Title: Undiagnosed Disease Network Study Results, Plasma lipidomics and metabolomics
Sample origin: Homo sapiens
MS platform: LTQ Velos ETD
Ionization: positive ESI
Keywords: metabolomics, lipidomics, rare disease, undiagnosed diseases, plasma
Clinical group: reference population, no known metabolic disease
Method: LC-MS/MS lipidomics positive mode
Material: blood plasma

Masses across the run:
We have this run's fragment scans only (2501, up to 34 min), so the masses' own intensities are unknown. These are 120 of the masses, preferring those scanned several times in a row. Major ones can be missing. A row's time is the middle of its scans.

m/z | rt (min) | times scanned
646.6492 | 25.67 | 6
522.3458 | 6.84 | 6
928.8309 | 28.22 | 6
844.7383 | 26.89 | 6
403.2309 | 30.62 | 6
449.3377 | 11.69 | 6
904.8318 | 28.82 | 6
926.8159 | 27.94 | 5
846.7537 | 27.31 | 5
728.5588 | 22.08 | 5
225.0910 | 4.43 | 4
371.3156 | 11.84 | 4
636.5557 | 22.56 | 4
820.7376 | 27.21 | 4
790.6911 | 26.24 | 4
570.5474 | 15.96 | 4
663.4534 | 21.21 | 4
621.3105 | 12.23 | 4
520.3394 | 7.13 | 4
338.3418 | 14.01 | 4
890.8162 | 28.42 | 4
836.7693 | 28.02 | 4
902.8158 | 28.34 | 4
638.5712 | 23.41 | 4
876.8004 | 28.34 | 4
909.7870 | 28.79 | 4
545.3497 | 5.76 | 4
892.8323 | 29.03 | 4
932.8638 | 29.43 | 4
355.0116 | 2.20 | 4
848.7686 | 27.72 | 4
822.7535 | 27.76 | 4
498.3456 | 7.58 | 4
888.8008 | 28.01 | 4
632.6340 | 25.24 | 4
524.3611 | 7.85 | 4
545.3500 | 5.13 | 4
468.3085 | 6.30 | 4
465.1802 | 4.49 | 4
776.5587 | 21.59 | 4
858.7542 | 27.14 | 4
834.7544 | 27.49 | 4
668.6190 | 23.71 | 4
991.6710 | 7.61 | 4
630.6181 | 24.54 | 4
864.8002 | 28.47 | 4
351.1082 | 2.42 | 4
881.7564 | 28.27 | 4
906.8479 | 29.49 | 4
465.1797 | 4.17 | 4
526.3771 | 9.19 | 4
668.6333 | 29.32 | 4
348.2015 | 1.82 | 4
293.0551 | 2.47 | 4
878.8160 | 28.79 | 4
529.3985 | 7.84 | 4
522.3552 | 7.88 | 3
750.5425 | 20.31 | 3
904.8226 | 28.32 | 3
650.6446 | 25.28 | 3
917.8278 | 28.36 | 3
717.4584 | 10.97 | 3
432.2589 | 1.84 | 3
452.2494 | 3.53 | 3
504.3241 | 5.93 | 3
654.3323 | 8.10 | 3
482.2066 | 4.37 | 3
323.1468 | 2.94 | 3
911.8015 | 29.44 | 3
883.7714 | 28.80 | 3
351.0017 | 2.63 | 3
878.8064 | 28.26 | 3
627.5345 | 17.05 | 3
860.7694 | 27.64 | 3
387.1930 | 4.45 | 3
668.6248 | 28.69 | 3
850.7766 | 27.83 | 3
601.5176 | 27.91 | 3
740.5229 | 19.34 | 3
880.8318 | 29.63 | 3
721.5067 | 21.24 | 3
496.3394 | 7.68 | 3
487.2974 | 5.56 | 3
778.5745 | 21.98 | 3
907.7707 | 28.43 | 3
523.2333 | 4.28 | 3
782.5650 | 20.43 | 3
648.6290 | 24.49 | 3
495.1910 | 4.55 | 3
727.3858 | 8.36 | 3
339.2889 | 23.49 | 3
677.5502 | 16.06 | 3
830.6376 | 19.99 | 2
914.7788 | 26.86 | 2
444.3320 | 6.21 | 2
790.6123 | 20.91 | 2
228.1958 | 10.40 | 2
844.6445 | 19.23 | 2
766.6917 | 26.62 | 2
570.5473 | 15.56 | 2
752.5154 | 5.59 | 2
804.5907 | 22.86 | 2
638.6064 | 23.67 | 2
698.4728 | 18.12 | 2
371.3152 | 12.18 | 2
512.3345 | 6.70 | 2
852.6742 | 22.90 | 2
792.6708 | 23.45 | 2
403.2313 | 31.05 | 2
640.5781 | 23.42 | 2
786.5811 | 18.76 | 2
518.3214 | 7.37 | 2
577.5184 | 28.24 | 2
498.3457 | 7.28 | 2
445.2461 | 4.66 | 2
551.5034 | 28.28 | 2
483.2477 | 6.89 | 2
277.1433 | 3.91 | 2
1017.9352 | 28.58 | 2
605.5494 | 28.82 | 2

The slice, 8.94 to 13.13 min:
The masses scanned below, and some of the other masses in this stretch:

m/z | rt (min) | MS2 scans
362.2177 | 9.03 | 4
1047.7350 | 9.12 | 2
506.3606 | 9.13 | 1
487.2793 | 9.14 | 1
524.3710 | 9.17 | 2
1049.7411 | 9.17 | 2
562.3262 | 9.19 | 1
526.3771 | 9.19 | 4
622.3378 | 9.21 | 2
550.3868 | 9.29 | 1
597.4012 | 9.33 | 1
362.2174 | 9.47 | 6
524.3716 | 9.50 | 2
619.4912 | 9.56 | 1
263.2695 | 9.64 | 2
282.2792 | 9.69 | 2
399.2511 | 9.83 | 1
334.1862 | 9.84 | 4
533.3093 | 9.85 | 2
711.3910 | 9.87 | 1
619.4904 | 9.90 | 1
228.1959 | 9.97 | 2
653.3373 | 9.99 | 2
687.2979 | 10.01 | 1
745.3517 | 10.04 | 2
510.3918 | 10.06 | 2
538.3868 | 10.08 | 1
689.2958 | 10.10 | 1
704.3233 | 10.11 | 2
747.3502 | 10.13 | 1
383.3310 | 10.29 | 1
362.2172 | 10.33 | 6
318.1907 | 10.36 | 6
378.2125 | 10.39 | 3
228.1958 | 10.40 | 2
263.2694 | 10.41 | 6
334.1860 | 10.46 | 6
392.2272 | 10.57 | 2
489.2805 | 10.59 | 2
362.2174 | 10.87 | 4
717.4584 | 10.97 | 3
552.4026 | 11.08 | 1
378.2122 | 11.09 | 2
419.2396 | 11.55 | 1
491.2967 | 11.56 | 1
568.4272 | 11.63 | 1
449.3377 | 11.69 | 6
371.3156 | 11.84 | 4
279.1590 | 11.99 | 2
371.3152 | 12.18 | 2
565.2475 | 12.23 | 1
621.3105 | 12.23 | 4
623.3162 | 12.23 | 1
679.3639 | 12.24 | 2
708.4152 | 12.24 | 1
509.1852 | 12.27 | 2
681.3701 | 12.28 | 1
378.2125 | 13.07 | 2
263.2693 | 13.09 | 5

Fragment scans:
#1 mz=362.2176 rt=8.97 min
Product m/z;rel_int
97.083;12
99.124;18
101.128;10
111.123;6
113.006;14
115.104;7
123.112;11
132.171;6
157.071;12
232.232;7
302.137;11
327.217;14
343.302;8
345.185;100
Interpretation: Ion formula C17H32NO7+; adduct and structure open. This scan alone may not settle the call.

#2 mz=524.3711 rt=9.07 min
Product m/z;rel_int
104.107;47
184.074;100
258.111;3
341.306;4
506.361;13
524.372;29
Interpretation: Lipid: LPC 18:0 (C26H54NO7P, [M+H]+). The spectrum gives chain length, not branching or attachment site.
Peak formulas, by exact mass:
m/z 104.107 C5H14NO+
m/z 184.074 C5H15NO4P+
m/z 506.361 C26H53NO6P+ (loss of H2O)
m/z 524.372 C26H55NO7P+ precursor

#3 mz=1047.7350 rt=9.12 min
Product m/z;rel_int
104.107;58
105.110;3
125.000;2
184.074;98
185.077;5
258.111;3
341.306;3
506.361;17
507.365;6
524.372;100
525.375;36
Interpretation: Elutes with scan 2, and together they fit one molecule, C26H54NO7P, as [M+H]+ there and [2M+H]+ here. The ion is then C52H109N2O14P2+.
Peak formulas, by exact mass:
m/z 104.107 C5H14NO+
m/z 184.074 C5H15NO4P+

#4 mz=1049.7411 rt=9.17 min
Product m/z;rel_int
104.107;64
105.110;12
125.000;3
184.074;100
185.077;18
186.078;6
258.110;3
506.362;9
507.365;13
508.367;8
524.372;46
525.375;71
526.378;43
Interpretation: Ion formula C52H109N2O14P2+; adduct and structure open. The selected precursor is its M+2 isotope peak. Confidence 0.93.

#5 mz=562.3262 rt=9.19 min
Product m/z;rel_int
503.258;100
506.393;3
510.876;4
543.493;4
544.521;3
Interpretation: Comes out with scan 2, and the two masses fit one molecule, C26H54NO7P, as [M+H]+ there and [M+K]+ here. So this ion is probably C26H54KNO7P+.

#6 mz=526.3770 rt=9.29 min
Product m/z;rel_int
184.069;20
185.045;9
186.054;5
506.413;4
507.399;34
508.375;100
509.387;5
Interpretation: Ion formula C26H55NO7P+; adduct and structure open. The selected precursor is its M+2 isotope peak.

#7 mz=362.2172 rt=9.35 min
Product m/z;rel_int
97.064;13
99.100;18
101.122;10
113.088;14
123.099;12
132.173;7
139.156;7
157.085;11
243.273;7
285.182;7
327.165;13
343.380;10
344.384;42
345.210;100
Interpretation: Ion formula C17H32NO7+; adduct and structure open. This scan alone may not settle the call.

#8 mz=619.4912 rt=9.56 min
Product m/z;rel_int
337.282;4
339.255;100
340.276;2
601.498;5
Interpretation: Tentative composition C36H68NaO6+. This scan alone may not settle the call.

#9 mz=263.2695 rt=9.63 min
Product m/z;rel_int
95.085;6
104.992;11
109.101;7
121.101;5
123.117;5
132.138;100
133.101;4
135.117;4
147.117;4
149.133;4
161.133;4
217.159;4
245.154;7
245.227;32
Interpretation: Tentative composition C14H35N2O2+. Confidence 0.74.
Peak formulas, by exact mass:
m/z 95.085 C7H11+
m/z 109.101 C8H13+
m/z 121.101 C9H13+
m/z 123.117 C9H15+
m/z 132.138 C7H18NO+

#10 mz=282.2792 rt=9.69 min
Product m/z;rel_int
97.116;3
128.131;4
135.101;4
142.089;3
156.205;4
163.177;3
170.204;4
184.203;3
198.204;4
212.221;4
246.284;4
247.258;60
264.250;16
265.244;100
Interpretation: Ion formula C18H36NO+; adduct and structure open. This scan alone may not settle the call. Much of the strong signal is not assigned to this ion.

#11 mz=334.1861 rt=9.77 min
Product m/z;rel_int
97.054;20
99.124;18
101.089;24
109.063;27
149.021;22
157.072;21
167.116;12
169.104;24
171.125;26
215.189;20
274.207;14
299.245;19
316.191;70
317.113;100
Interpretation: Ion formula C15H28NO7+; adduct and structure open. This scan alone may not settle the call.

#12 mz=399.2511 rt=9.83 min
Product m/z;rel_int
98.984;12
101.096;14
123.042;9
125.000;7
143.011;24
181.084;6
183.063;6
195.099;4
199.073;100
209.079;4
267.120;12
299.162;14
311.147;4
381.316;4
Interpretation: Likely Tri(butoxyethyl)phosphate, CCCCOCCOP(=O)(OCCOCCCC)OCCOCCCC (C18H39O7P, [M+H]+). Confidence 0.88. Class: Organic phosphoric acids and derivatives.
Peak formulas, by exact mass:
m/z 98.984 H4O4P+
m/z 101.096 C6H13O+
m/z 125.000 C2H6O4P+
m/z 143.011 C2H8O5P+
m/z 199.073 C6H16O5P+
m/z 299.162 C12H28O6P+
Possible structures for C18H39O7P [M+H]+ (probability):
Tri(butoxyethyl)phosphate, CCCCOCCOP(=O)(OCCOCCCC)OCCOCCCC, p=88%
not listed, p=12%

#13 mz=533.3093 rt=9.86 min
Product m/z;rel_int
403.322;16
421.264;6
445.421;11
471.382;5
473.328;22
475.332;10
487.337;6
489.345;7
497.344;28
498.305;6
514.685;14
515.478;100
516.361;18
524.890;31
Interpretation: Tentative composition C28H46NaO8+. This scan alone may not settle the call.

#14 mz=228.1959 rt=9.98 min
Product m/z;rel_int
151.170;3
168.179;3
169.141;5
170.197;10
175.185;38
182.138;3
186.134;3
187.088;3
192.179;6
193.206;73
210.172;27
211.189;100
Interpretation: Tentative composition C13H26NO2+. This scan alone may not settle the call. Much of the strong signal is not assigned to this ion.

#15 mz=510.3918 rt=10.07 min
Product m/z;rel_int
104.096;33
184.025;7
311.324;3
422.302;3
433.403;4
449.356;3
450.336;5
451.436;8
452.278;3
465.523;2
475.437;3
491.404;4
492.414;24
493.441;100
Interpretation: Tentative composition C26H57NO6P+.

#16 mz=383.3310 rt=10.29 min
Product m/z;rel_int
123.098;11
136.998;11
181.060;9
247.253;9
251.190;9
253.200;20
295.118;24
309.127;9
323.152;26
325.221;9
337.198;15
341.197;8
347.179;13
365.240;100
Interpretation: Tentative composition C27H43O+. This scan alone may not settle the call.

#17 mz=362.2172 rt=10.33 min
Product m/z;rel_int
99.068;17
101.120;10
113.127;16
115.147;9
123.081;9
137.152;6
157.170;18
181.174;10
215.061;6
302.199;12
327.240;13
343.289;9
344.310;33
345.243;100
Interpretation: Ion formula C17H32NO7+; adduct and structure open. This scan alone may not settle the call.

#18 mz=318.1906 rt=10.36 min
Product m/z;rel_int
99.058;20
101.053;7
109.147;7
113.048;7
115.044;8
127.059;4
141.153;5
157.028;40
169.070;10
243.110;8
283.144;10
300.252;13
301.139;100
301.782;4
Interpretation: Ion formula C15H28NO6+; adduct and structure open. This scan alone may not settle the call. Much of the strong signal is not assigned to this ion.

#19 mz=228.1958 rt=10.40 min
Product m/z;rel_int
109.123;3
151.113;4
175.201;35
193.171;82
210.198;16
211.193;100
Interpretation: Tentative composition C13H26NO2+. This scan alone may not settle the call. Much of the strong signal is not assigned to this ion.

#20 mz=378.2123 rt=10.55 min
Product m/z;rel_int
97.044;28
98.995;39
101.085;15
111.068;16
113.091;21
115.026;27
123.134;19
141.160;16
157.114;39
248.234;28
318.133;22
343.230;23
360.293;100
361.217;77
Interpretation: No annotation.

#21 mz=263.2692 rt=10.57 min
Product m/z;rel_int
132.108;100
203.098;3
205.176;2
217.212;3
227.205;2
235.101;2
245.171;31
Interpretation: Tentative composition C14H35N2O2+. This scan alone may not settle the call. Much of the strong signal is not assigned to this ion.

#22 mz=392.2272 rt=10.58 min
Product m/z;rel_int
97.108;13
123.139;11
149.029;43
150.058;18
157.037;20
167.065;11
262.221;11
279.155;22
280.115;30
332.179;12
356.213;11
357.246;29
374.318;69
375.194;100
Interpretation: Tentative composition C18H34NO8+. This scan alone may not settle the call.

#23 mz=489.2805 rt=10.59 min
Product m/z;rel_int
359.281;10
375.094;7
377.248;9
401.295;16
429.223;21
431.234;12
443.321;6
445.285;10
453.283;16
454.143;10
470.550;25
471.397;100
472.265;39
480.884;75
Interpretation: Tentative composition C26H42NaO7+. This scan alone may not settle the call.

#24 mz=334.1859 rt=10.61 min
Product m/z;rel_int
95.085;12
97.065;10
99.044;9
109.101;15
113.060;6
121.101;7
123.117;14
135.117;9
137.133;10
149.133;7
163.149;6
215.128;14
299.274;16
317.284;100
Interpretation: Tentative composition C15H28NO7+. The call may need more than this one scan.

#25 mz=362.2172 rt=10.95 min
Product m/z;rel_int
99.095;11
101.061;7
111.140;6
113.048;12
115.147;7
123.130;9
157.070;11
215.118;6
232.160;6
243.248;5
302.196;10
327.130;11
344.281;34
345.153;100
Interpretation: Ion formula C17H32NO7+; adduct and structure open. This scan alone may not settle the call.

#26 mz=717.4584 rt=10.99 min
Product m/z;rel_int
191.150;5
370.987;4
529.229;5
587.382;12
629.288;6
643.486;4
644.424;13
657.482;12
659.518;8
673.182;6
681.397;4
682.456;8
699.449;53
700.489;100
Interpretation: Tentative composition C42H61N4O6+. This scan alone may not settle the call.

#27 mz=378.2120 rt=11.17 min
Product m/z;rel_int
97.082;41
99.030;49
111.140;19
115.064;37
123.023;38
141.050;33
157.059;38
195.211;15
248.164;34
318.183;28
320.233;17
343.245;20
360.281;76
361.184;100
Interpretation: Not annotated.

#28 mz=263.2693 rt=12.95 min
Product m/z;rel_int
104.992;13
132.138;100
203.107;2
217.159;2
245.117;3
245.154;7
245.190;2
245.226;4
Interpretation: Tentative composition C14H35N2O2+. Confidence 0.74.
Peak formulas, by exact mass:
m/z 132.138 C7H18NO+

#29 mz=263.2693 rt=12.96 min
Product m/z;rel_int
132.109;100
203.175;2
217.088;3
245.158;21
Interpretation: Tentative composition C14H35N2O2+. This scan alone may not settle the call. Much of the strong signal is not assigned to this ion.

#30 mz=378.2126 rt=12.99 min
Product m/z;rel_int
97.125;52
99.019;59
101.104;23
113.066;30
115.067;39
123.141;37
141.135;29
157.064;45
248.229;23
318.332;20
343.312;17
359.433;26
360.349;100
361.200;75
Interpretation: Fragments with one fitting formula: 99.019 C3H3N2O2+.

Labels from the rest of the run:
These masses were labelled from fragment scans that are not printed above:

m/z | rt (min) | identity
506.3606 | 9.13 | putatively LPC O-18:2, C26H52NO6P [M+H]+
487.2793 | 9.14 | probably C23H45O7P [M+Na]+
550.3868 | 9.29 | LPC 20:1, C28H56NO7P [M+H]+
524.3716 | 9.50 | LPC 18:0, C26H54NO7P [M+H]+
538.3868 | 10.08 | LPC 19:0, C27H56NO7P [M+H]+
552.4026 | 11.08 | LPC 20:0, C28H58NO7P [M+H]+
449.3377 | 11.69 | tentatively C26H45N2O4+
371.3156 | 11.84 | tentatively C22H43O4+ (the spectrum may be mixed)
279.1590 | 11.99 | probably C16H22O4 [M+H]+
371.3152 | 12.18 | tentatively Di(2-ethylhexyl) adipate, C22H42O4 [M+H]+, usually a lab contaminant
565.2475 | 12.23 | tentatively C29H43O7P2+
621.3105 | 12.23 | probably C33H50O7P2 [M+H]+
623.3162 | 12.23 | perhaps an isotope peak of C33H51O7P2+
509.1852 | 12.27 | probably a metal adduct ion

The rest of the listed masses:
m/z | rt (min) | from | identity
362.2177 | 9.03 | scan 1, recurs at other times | probably C17H32NO7+ (perhaps background, or a peak's tail)
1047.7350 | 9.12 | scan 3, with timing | probably [2M+H]+ of the molecule that gives 524.3710 (LPC 18:0)
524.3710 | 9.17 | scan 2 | LPC 18:0, C26H54NO7P [M+H]+
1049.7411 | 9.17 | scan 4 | perhaps an isotope peak of C52H109N2O14P2+
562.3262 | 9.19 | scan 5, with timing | probably [M+K]+ of the molecule that gives 524.3710 (LPC 18:0)
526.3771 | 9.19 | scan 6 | perhaps an isotope peak of C26H55NO7P+
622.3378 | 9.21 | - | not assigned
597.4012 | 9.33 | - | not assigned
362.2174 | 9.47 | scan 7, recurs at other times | probably C17H32NO7+ (perhaps background, or a peak's tail)
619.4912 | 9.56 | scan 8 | tentatively C36H68NaO6+
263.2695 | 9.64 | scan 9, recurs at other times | tentatively C14H35N2O2+ (perhaps background, or a peak's tail)
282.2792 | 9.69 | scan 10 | probably C18H36NO+ (the spectrum may be mixed)
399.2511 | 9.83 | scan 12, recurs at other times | likely Tri(butoxyethyl)phosphate, C18H39O7P [M+H]+, usually a lab contaminant (perhaps background, or a peak's tail)
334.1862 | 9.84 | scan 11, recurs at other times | probably C15H28NO7+ (perhaps background, or a peak's tail)
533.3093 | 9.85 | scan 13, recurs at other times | tentatively C28H46NaO8+ (perhaps background, or a peak's tail)
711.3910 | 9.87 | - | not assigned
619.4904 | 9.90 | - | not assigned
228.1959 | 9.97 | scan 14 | tentatively C13H26NO2+ (the spectrum may be mixed)
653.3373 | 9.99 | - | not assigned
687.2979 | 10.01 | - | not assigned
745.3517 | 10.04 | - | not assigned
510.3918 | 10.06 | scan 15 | tentatively C26H57NO6P+
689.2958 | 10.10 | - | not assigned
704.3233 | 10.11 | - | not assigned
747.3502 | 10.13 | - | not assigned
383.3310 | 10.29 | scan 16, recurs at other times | tentatively C27H43O+ (perhaps background, or a peak's tail)
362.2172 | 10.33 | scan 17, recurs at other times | probably C17H32NO7+ (perhaps background, or a peak's tail)
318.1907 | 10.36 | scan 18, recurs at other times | probably C15H28NO6+ (the spectrum may be mixed) (perhaps background, or a peak's tail)
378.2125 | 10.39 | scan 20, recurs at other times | not assigned (perhaps background, or a peak's tail)
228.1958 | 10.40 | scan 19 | tentatively C13H26NO2+ (the spectrum may be mixed)
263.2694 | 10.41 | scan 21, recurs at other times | tentatively C14H35N2O2+ (the spectrum may be mixed) (perhaps background, or a peak's tail)
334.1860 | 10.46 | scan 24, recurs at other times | tentatively C15H28NO7+ (perhaps background, or a peak's tail)
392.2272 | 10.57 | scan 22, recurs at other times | tentatively C18H34NO8+ (perhaps background, or a peak's tail)
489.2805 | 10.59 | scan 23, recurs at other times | tentatively C26H42NaO7+ (perhaps background, or a peak's tail)
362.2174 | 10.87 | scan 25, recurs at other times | probably C17H32NO7+ (perhaps background, or a peak's tail)
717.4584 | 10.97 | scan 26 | tentatively C42H61N4O6+
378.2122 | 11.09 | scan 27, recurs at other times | not assigned (perhaps background, or a peak's tail)
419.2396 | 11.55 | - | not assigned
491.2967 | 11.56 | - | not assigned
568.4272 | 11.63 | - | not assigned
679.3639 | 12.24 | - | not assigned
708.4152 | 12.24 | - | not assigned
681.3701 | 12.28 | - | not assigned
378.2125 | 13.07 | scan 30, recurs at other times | not assigned (perhaps background, or a peak's tail)
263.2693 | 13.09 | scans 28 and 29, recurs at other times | tentatively C14H35N2O2+ (perhaps background, or a peak's tail)

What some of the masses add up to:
- At 9.17 min, 3 masses probably come from one molecule, LPC 18:0 (C26H54NO7P): 524.3710 [M+H]+, 562.3262 [M+K]+ and 1047.7350 [2M+H]+.